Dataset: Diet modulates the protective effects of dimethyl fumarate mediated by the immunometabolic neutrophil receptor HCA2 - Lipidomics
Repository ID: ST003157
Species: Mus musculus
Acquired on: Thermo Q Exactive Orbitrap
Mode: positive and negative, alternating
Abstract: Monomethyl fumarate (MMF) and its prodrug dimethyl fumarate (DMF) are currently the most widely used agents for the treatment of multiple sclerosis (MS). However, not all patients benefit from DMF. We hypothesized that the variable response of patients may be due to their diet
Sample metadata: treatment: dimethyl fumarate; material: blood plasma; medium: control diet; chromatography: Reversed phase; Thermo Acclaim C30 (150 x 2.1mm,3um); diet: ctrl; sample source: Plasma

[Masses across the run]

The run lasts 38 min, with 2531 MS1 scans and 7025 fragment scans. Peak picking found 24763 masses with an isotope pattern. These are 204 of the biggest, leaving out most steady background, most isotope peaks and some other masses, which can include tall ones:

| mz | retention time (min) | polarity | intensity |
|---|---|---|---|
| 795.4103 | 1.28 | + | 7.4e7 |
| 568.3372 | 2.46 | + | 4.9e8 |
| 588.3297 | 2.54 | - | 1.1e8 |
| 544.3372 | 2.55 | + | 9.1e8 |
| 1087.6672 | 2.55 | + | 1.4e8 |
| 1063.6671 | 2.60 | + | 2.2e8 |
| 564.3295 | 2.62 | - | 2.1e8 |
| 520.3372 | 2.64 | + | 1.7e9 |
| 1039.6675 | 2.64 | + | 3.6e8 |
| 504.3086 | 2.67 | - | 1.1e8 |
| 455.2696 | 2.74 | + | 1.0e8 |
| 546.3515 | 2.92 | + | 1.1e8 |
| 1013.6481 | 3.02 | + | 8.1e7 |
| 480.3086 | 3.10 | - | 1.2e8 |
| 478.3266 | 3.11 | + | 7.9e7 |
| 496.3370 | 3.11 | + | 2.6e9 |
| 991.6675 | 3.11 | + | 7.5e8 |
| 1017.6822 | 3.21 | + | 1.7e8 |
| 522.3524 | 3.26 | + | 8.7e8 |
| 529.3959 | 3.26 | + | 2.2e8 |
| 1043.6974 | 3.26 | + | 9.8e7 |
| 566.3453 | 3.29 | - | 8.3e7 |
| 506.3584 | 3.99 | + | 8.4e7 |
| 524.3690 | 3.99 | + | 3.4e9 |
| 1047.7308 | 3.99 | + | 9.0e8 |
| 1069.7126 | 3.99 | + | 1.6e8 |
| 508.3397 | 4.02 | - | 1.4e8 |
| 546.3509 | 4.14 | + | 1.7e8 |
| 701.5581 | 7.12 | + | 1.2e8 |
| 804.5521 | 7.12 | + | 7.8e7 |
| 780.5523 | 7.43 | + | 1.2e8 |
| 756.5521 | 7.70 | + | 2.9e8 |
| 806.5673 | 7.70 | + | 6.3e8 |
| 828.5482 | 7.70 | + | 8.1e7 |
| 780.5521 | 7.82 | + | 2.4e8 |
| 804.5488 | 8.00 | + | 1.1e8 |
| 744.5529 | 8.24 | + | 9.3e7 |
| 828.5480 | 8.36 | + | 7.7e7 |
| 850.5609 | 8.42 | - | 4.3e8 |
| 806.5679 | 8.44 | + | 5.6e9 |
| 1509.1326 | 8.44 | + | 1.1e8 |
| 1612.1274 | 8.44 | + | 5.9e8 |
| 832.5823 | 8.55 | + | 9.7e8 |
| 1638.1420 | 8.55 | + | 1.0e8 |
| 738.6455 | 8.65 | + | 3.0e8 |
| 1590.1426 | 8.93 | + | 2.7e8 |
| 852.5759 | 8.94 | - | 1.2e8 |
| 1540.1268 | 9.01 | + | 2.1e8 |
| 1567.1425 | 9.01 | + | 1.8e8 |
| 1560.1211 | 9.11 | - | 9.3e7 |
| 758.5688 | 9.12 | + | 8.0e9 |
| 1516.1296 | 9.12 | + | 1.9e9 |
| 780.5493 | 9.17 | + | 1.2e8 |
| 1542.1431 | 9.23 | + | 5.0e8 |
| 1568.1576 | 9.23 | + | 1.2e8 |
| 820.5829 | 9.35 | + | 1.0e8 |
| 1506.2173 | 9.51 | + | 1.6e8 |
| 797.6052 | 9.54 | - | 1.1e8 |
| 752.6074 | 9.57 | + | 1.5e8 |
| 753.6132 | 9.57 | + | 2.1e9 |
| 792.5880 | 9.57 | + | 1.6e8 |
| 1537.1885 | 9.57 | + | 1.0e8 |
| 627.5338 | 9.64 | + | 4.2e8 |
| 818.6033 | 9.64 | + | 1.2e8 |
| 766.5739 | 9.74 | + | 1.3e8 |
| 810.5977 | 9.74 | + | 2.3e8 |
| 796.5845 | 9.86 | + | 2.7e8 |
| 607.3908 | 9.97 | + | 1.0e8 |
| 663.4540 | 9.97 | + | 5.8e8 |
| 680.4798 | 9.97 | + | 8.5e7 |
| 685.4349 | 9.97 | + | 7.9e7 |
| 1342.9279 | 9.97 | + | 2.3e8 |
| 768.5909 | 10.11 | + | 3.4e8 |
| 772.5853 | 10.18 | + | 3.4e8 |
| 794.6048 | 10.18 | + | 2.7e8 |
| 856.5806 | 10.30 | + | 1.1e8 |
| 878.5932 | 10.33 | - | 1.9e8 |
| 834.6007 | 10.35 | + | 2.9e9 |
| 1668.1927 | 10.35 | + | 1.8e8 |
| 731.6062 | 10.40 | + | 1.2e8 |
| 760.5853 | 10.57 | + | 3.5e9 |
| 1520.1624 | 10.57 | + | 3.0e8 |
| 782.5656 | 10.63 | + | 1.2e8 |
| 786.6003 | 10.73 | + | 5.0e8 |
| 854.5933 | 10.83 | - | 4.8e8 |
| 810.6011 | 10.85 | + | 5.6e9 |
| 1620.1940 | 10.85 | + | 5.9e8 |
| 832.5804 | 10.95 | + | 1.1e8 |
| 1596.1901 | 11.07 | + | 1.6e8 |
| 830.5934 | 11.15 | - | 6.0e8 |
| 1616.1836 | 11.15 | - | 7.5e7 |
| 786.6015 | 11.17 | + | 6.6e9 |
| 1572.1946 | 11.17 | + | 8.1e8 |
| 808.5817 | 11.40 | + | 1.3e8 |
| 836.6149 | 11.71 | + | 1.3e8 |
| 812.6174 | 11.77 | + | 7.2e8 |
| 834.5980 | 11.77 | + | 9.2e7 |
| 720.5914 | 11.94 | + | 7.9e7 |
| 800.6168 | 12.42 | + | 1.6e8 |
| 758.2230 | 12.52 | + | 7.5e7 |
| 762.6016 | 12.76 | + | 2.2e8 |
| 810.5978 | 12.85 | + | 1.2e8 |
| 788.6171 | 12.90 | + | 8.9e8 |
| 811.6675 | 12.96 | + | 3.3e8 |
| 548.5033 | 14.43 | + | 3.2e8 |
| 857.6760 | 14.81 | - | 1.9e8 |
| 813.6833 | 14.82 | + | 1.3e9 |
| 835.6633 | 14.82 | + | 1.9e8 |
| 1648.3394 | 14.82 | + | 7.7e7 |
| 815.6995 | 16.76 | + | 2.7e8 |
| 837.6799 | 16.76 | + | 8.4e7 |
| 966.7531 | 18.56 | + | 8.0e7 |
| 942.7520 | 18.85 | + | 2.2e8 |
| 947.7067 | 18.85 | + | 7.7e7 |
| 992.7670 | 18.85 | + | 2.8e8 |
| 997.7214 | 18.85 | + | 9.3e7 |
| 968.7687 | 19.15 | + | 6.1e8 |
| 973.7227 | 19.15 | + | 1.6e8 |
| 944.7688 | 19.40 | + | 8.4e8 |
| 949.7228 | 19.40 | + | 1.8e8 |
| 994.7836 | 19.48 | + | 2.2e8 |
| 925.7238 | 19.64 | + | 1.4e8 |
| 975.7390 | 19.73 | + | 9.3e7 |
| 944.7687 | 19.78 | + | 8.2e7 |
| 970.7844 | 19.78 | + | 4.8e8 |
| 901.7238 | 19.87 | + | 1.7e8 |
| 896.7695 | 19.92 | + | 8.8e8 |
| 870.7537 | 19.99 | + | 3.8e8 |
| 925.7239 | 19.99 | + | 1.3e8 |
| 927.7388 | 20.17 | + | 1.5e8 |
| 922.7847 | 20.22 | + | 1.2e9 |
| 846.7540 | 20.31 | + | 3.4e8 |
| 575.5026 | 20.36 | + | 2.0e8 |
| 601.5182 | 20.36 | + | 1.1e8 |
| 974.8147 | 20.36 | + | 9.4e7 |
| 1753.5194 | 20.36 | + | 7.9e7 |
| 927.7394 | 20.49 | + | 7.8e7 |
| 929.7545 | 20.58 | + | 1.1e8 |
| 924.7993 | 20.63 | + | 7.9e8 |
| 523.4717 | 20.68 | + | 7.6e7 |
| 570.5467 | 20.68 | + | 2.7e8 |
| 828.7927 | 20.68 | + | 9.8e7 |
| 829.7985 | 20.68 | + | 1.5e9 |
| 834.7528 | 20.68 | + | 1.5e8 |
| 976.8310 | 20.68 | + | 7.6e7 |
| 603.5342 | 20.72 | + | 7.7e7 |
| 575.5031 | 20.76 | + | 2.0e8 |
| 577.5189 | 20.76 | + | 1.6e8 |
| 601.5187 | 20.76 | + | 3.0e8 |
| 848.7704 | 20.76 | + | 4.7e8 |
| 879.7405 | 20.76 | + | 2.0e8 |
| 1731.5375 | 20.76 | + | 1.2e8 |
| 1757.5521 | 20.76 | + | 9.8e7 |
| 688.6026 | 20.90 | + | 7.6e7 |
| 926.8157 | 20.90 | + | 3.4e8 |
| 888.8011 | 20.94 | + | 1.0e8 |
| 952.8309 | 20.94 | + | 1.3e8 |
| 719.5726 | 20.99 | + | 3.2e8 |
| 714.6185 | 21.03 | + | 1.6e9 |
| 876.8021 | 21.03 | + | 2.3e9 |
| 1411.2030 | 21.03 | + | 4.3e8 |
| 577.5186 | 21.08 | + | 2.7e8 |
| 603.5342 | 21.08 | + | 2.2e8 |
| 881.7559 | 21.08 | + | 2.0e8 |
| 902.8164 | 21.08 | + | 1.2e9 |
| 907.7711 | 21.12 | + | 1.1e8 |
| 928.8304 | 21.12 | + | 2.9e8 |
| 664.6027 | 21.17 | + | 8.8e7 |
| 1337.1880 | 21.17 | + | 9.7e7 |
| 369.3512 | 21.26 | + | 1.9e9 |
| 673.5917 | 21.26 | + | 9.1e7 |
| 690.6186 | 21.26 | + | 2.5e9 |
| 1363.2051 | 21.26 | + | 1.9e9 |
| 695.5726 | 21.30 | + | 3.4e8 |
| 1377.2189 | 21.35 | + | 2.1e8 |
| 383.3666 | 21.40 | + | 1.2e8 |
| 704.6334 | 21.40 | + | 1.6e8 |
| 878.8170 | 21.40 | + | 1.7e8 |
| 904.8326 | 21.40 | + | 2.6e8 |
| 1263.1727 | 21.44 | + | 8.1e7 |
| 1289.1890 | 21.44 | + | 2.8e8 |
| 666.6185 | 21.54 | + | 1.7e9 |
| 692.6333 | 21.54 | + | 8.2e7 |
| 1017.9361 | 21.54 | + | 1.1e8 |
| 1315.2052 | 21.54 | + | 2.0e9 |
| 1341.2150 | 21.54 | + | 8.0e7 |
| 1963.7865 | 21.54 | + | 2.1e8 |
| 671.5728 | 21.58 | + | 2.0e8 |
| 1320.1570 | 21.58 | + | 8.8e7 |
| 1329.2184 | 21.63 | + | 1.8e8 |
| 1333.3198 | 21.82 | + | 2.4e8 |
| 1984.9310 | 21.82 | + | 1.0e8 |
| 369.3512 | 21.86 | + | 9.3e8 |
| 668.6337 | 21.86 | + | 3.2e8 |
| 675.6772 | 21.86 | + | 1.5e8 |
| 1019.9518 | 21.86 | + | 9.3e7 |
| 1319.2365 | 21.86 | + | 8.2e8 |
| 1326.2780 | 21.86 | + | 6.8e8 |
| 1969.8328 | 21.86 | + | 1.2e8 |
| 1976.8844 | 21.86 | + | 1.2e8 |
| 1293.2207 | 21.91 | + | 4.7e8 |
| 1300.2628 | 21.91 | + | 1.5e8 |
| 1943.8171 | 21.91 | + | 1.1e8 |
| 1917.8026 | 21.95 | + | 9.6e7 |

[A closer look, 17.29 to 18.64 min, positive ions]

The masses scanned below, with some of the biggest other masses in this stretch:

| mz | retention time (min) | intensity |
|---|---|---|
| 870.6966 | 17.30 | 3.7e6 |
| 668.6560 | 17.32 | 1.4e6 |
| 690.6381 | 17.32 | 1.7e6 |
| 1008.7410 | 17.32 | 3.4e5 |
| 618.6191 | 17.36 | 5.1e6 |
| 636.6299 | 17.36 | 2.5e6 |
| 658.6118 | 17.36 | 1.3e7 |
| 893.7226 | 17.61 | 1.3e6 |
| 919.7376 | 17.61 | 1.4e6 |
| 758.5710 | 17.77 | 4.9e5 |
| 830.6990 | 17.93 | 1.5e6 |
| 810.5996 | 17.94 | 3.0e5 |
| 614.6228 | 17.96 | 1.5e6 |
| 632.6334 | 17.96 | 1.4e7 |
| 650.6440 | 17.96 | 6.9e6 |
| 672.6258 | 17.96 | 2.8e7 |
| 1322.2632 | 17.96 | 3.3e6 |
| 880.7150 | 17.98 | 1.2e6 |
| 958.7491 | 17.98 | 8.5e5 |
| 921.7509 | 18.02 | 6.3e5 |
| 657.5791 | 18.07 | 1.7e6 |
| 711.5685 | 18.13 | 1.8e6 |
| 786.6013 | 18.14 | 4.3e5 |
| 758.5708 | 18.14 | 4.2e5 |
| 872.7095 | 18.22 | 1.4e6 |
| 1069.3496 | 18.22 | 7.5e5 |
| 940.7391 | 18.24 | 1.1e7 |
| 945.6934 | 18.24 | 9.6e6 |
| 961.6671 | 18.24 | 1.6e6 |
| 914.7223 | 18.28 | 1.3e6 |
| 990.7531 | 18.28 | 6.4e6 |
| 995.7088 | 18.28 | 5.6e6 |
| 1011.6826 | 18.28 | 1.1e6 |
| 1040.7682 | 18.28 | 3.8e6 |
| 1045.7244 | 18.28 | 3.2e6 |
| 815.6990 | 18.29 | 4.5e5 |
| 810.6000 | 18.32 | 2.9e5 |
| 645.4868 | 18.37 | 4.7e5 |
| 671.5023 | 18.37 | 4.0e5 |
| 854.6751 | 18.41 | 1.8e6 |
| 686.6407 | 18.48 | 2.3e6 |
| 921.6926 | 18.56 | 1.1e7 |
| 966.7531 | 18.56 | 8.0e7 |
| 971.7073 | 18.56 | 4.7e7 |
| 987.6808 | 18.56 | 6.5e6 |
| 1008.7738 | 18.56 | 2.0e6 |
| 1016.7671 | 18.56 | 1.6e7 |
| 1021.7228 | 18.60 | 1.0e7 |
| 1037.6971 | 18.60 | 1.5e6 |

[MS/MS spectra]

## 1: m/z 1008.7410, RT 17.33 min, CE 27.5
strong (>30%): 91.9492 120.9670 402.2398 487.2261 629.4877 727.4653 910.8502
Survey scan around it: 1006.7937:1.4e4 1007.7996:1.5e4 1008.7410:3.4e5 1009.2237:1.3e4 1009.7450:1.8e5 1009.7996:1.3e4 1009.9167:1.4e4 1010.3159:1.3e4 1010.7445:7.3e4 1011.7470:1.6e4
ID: Tentative composition C59H104NNaO8P+. Another ion of the same compound would help confirm this. Estimated probability 0.67.
Peak formulas, by exact mass: 727.4653 C41H69NaO7P+

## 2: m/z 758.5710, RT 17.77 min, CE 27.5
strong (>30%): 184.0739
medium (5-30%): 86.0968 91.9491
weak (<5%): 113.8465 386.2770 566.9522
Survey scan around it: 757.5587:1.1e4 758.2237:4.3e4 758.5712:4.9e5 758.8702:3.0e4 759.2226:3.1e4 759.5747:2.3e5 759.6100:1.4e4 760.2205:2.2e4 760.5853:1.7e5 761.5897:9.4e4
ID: Fragments are those of a phosphatidylcholine. Mass fits PC 34:2, C42H80NO8P, as [M+H]+. Sum composition; the individual chains are not resolved.
Peak formulas, by exact mass: 86.0968 C5H12N+; 184.0739 C5H15NO4P+

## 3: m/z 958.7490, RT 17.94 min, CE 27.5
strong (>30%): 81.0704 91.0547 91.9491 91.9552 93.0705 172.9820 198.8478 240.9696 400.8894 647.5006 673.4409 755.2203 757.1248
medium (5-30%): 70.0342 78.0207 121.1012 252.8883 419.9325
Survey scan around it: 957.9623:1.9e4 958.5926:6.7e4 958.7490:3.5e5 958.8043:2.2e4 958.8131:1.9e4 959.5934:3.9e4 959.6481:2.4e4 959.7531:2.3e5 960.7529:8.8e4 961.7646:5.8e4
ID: Tentative composition C59H101NNaO7+. Another ion of the same compound would help confirm this. Much of the strong signal is not assigned to this ion.

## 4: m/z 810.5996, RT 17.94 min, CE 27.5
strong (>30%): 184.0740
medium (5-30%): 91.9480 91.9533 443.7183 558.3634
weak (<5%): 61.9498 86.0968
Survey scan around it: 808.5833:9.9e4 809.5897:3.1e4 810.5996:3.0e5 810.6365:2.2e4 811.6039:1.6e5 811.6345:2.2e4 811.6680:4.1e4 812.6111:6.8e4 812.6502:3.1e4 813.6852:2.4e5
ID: Level 3: PC 38:4 | C46H84NO8P | [M+H]+.
Peak formulas, by exact mass: 86.0968 C5H12N+; 184.0740 C5H15NO4P+

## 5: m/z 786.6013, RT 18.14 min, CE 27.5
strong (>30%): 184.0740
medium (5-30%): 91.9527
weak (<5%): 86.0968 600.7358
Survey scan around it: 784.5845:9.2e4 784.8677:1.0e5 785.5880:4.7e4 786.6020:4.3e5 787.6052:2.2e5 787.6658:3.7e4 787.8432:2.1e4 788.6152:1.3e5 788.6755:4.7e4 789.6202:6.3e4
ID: [M+H]+ of PC 36:2, C44H84NO8P (rule-based lipid annotation).
Peak formulas, by exact mass: 184.0740 C5H15NO4P+

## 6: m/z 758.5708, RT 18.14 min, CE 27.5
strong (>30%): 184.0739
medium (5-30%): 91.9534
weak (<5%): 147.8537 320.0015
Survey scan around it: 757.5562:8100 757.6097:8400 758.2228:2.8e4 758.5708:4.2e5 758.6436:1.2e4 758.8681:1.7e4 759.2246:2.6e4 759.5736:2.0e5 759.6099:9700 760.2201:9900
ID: Level 3: PC 34:2 | C42H80NO8P | [M+H]+.
Peak formulas, by exact mass: 184.0739 C5H15NO4P+

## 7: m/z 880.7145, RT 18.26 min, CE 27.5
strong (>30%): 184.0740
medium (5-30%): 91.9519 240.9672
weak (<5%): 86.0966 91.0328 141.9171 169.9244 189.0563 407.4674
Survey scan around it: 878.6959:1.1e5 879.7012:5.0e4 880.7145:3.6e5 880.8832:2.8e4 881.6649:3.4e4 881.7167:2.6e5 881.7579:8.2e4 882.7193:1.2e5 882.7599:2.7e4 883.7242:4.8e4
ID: [M+H]+ of PC O-44:4, C52H98NO7P (rule-based lipid annotation). Only the total of carbons and double bonds is known.
Peak formulas, by exact mass: 86.0966 C5H12N+; 184.0740 C5H15NO4P+; 189.0563 C11H9O3+

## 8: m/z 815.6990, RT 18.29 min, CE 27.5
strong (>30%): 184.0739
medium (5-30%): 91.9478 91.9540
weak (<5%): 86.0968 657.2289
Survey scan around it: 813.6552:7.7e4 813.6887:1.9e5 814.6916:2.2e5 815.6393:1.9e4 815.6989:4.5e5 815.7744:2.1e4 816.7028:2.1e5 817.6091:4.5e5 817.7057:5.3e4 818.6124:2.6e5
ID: sphingomyelin; SM 42:1;O2; C47H95N2O6P; [M+H]+.
Peak formulas, by exact mass: 184.0739 C5H15NO4P+

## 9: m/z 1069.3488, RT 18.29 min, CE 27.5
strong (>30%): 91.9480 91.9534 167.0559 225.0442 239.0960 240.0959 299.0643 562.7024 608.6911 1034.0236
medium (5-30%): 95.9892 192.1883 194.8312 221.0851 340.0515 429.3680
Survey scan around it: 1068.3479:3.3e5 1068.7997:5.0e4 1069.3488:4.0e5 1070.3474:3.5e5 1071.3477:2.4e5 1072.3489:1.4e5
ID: Reads as siloxane background ion. A better scan would help confirm this. Estimated probability 0.93.

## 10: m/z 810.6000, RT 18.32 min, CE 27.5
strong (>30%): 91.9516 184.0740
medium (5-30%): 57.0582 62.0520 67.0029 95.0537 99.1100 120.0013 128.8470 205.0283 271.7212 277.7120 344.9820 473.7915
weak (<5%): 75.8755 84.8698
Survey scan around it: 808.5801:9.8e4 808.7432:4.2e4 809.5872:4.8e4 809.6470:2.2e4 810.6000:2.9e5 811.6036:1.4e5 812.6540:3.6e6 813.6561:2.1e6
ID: Fragments are those of a phosphatidylcholine. Mass fits PC 38:4, C46H84NO8P, as [M+H]+.
Peak formulas, by exact mass: 184.0740 C5H15NO4P+

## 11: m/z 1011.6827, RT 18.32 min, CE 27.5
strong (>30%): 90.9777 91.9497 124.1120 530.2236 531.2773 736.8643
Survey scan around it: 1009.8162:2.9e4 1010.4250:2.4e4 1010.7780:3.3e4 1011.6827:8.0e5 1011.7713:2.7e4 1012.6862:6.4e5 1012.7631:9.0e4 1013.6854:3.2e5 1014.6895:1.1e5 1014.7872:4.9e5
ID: Tentative composition C65H96KO6+. Another ion of the same compound would help confirm this. Much of the strong signal is not assigned to this ion.

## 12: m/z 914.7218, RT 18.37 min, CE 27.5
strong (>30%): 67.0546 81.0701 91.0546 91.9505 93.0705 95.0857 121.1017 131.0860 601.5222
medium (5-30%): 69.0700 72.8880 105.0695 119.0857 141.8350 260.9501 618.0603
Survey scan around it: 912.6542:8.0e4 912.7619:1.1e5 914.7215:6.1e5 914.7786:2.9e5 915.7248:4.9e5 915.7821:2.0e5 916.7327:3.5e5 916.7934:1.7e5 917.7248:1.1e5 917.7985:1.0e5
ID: Tentative composition C59H96NO6+. Estimated probability 0.71.
Peak formulas, by exact mass: 67.0546 C5H7+; 69.0700 C5H9+; 81.0701 C6H9+; 91.0546 C7H7+; 93.0705 C7H9+; 95.0857 C7H11+; 105.0695 C8H9+; 119.0857 C9H11+; 121.1017 C9H13+; 131.0860 C10H11+; 601.5222 C39H69O4+

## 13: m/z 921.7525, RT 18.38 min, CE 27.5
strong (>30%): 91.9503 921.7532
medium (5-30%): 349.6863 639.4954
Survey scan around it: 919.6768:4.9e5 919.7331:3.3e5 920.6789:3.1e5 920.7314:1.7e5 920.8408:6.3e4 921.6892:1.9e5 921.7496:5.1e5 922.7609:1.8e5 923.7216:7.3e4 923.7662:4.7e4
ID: Tentative composition C57H102NaO7+. A better scan would help confirm this.

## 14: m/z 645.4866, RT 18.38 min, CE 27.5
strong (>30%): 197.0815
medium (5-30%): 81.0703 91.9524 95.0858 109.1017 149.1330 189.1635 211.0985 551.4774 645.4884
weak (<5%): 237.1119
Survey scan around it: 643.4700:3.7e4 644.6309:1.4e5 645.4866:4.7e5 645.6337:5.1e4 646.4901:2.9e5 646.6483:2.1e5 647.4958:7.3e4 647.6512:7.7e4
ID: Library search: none. Candidate ion formulas, none certain: C43H65O4+, score 0.42; C38H65N2O6+, score 0.09. By mass alone: 149.1330 C11H17+, 109.1017 C8H13+, 95.0858 C7H11+, 81.0703 C6H9+.

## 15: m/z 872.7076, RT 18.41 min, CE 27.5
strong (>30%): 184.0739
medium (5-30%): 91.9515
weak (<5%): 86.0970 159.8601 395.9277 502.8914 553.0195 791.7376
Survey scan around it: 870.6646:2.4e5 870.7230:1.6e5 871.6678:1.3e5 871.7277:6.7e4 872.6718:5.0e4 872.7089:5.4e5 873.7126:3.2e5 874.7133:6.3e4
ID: Lipid: PC 42:1 (C50H98NO8P, [M+H]+).
Peak formulas, by exact mass: 86.0970 C5H12N+; 184.0739 C5H15NO4P+

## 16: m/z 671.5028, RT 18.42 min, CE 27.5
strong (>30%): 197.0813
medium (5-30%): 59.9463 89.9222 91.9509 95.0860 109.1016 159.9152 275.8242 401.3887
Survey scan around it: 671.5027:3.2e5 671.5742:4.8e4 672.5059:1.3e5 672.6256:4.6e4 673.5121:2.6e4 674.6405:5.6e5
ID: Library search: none. No confident formula. By mass alone: 109.1016 C8H13+, 95.0860 C7H11+.

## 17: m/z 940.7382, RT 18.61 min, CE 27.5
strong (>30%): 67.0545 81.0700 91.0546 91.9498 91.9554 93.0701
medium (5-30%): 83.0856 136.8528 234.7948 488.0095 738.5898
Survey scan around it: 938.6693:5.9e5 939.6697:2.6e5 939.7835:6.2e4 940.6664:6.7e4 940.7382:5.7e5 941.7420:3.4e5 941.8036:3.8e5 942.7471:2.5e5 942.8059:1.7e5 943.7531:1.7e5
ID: Tentative composition C61H98NO6+. Much of the strong signal is not assigned to this ion.

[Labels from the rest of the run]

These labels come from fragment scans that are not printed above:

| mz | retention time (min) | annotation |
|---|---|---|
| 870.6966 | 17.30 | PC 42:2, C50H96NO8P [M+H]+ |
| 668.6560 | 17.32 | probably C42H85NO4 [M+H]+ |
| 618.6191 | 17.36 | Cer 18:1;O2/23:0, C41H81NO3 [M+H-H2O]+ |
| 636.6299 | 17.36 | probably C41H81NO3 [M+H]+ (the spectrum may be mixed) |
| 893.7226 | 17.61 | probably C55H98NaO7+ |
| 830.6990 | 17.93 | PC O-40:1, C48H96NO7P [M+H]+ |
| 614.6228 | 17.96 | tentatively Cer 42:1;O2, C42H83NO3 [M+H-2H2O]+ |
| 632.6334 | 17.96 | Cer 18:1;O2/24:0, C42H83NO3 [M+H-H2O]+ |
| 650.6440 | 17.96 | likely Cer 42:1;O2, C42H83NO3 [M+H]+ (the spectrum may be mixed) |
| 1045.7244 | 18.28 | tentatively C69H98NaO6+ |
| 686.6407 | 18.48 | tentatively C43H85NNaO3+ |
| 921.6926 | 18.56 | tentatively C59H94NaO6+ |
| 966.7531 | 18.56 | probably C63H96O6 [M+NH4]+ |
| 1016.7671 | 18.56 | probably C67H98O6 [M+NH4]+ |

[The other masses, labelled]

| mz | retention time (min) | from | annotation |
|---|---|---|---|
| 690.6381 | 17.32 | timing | probably [M+Na]+ of the molecule that gives 668.6560 (C42H85NO4) |
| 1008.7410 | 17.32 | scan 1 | tentatively C59H104NNaO8P+ |
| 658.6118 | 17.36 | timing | probably [M+Na]+ of the molecule that gives 636.6299 (C41H81NO3) |
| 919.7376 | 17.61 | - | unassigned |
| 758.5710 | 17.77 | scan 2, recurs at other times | PC 34:2, C42H80NO8P [M+H]+ (perhaps background, or a peak's tail) |
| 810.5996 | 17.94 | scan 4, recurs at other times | PC 38:4, C46H84NO8P [M+H]+ (perhaps background, or a peak's tail) |
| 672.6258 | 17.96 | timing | probably [M+Na]+ of the molecule that gives 650.6440 (likely Cer 42:1;O2) |
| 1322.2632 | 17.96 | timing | probably [2M+Na]+ of the molecule that gives 650.6440 (likely Cer 42:1;O2) |
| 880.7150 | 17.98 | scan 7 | PC O-44:4, C52H98NO7P [M+H]+ |
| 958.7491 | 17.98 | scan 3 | tentatively C59H101NNaO7+ (the spectrum may be mixed) |
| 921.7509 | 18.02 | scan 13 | tentatively C57H102NaO7+ |
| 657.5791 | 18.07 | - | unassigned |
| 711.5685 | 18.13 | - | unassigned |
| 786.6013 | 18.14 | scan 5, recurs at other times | PC 36:2, C44H84NO8P [M+H]+ (perhaps background, or a peak's tail) |
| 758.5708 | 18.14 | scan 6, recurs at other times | PC 34:2, C42H80NO8P [M+H]+ (perhaps background, or a peak's tail) |
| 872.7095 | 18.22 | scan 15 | PC 42:1, C50H98NO8P [M+H]+ |
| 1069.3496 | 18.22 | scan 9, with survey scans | probably an isotope peak of 1068.3489 |
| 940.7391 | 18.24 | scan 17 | tentatively C61H98NO6+ (the spectrum may be mixed), which with 945.6934 and 961.6671 fits [M+NH4]+ of C61H94O6 |
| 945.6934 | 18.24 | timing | probably [M+Na]+ of the molecule that gives 940.7391 (tentatively C61H94O6) |
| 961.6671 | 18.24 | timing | probably [M+K]+ of the molecule that gives 940.7391 (tentatively C61H94O6) |
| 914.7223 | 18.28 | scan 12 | tentatively C59H96NO6+ |
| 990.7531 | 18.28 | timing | probably [M+NH4]+ of the molecule that gives 1011.6826 (tentatively C65H96O6) |
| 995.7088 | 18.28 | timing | probably [M+Na]+ of the molecule that gives 1011.6826 (tentatively C65H96O6) |
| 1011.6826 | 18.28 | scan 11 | tentatively C65H96KO6+ (the spectrum may be mixed), which with 995.7088 and 990.7531 fits [M+K]+ of C65H96O6 |
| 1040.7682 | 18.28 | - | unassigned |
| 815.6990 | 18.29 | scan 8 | SM 42:1;O2, C47H95N2O6P [M+H]+ |
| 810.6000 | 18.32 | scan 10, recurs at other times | PC 38:4, C46H84NO8P [M+H]+ (perhaps background, or a peak's tail) |
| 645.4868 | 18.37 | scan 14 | unassigned |
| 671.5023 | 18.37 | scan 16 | unassigned |
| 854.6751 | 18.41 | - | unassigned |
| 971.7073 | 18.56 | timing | probably [M+Na]+ of the molecule that gives 966.7531 (C63H96O6) |
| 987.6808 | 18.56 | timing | probably [M+K]+ of the molecule that gives 966.7531 (C63H96O6) |
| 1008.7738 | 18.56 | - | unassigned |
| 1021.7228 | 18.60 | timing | probably [M+Na]+ of the molecule that gives 1016.7671 (C67H98O6) |
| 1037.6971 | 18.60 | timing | probably [M+K]+ of the molecule that gives 1016.7671 (C67H98O6) |

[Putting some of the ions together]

- At 17.32 min, 2 masses probably come from one molecule, C42H85NO4: 668.6560 [M+H]+ and 690.6381 [M+Na]+.
- At 17.36 min, 2 masses probably come from one molecule, C41H81NO3: 636.6299 [M+H]+ and 658.6118 [M+Na]+.
- At 17.96 min, 3 masses probably come from one molecule, likely Cer 42:1;O2 (C42H83NO3): 650.6440 [M+H]+, 672.6258 [M+Na]+ and 1322.2632 [2M+Na]+.
- At 18.24 min, 3 masses probably come from one molecule, C61H94O6: 940.7391 [M+NH4]+, 945.6934 [M+Na]+ and 961.6671 [M+K]+.
- At 18.28 min, 3 masses probably come from one molecule, C65H96O6: 1011.6826 [M+K]+, 995.7088 [M+Na]+ and 990.7531 [M+NH4]+.
- At 18.56 min, 3 masses probably come from one molecule, C63H96O6: 966.7531 [M+NH4]+, 971.7073 [M+Na]+ and 987.6808 [M+K]+.
- At 18.56 min, 3 masses probably come from one molecule, C67H98O6: 1016.7671 [M+NH4]+, 1021.7228 [M+Na]+ and 1037.6971 [M+K]+.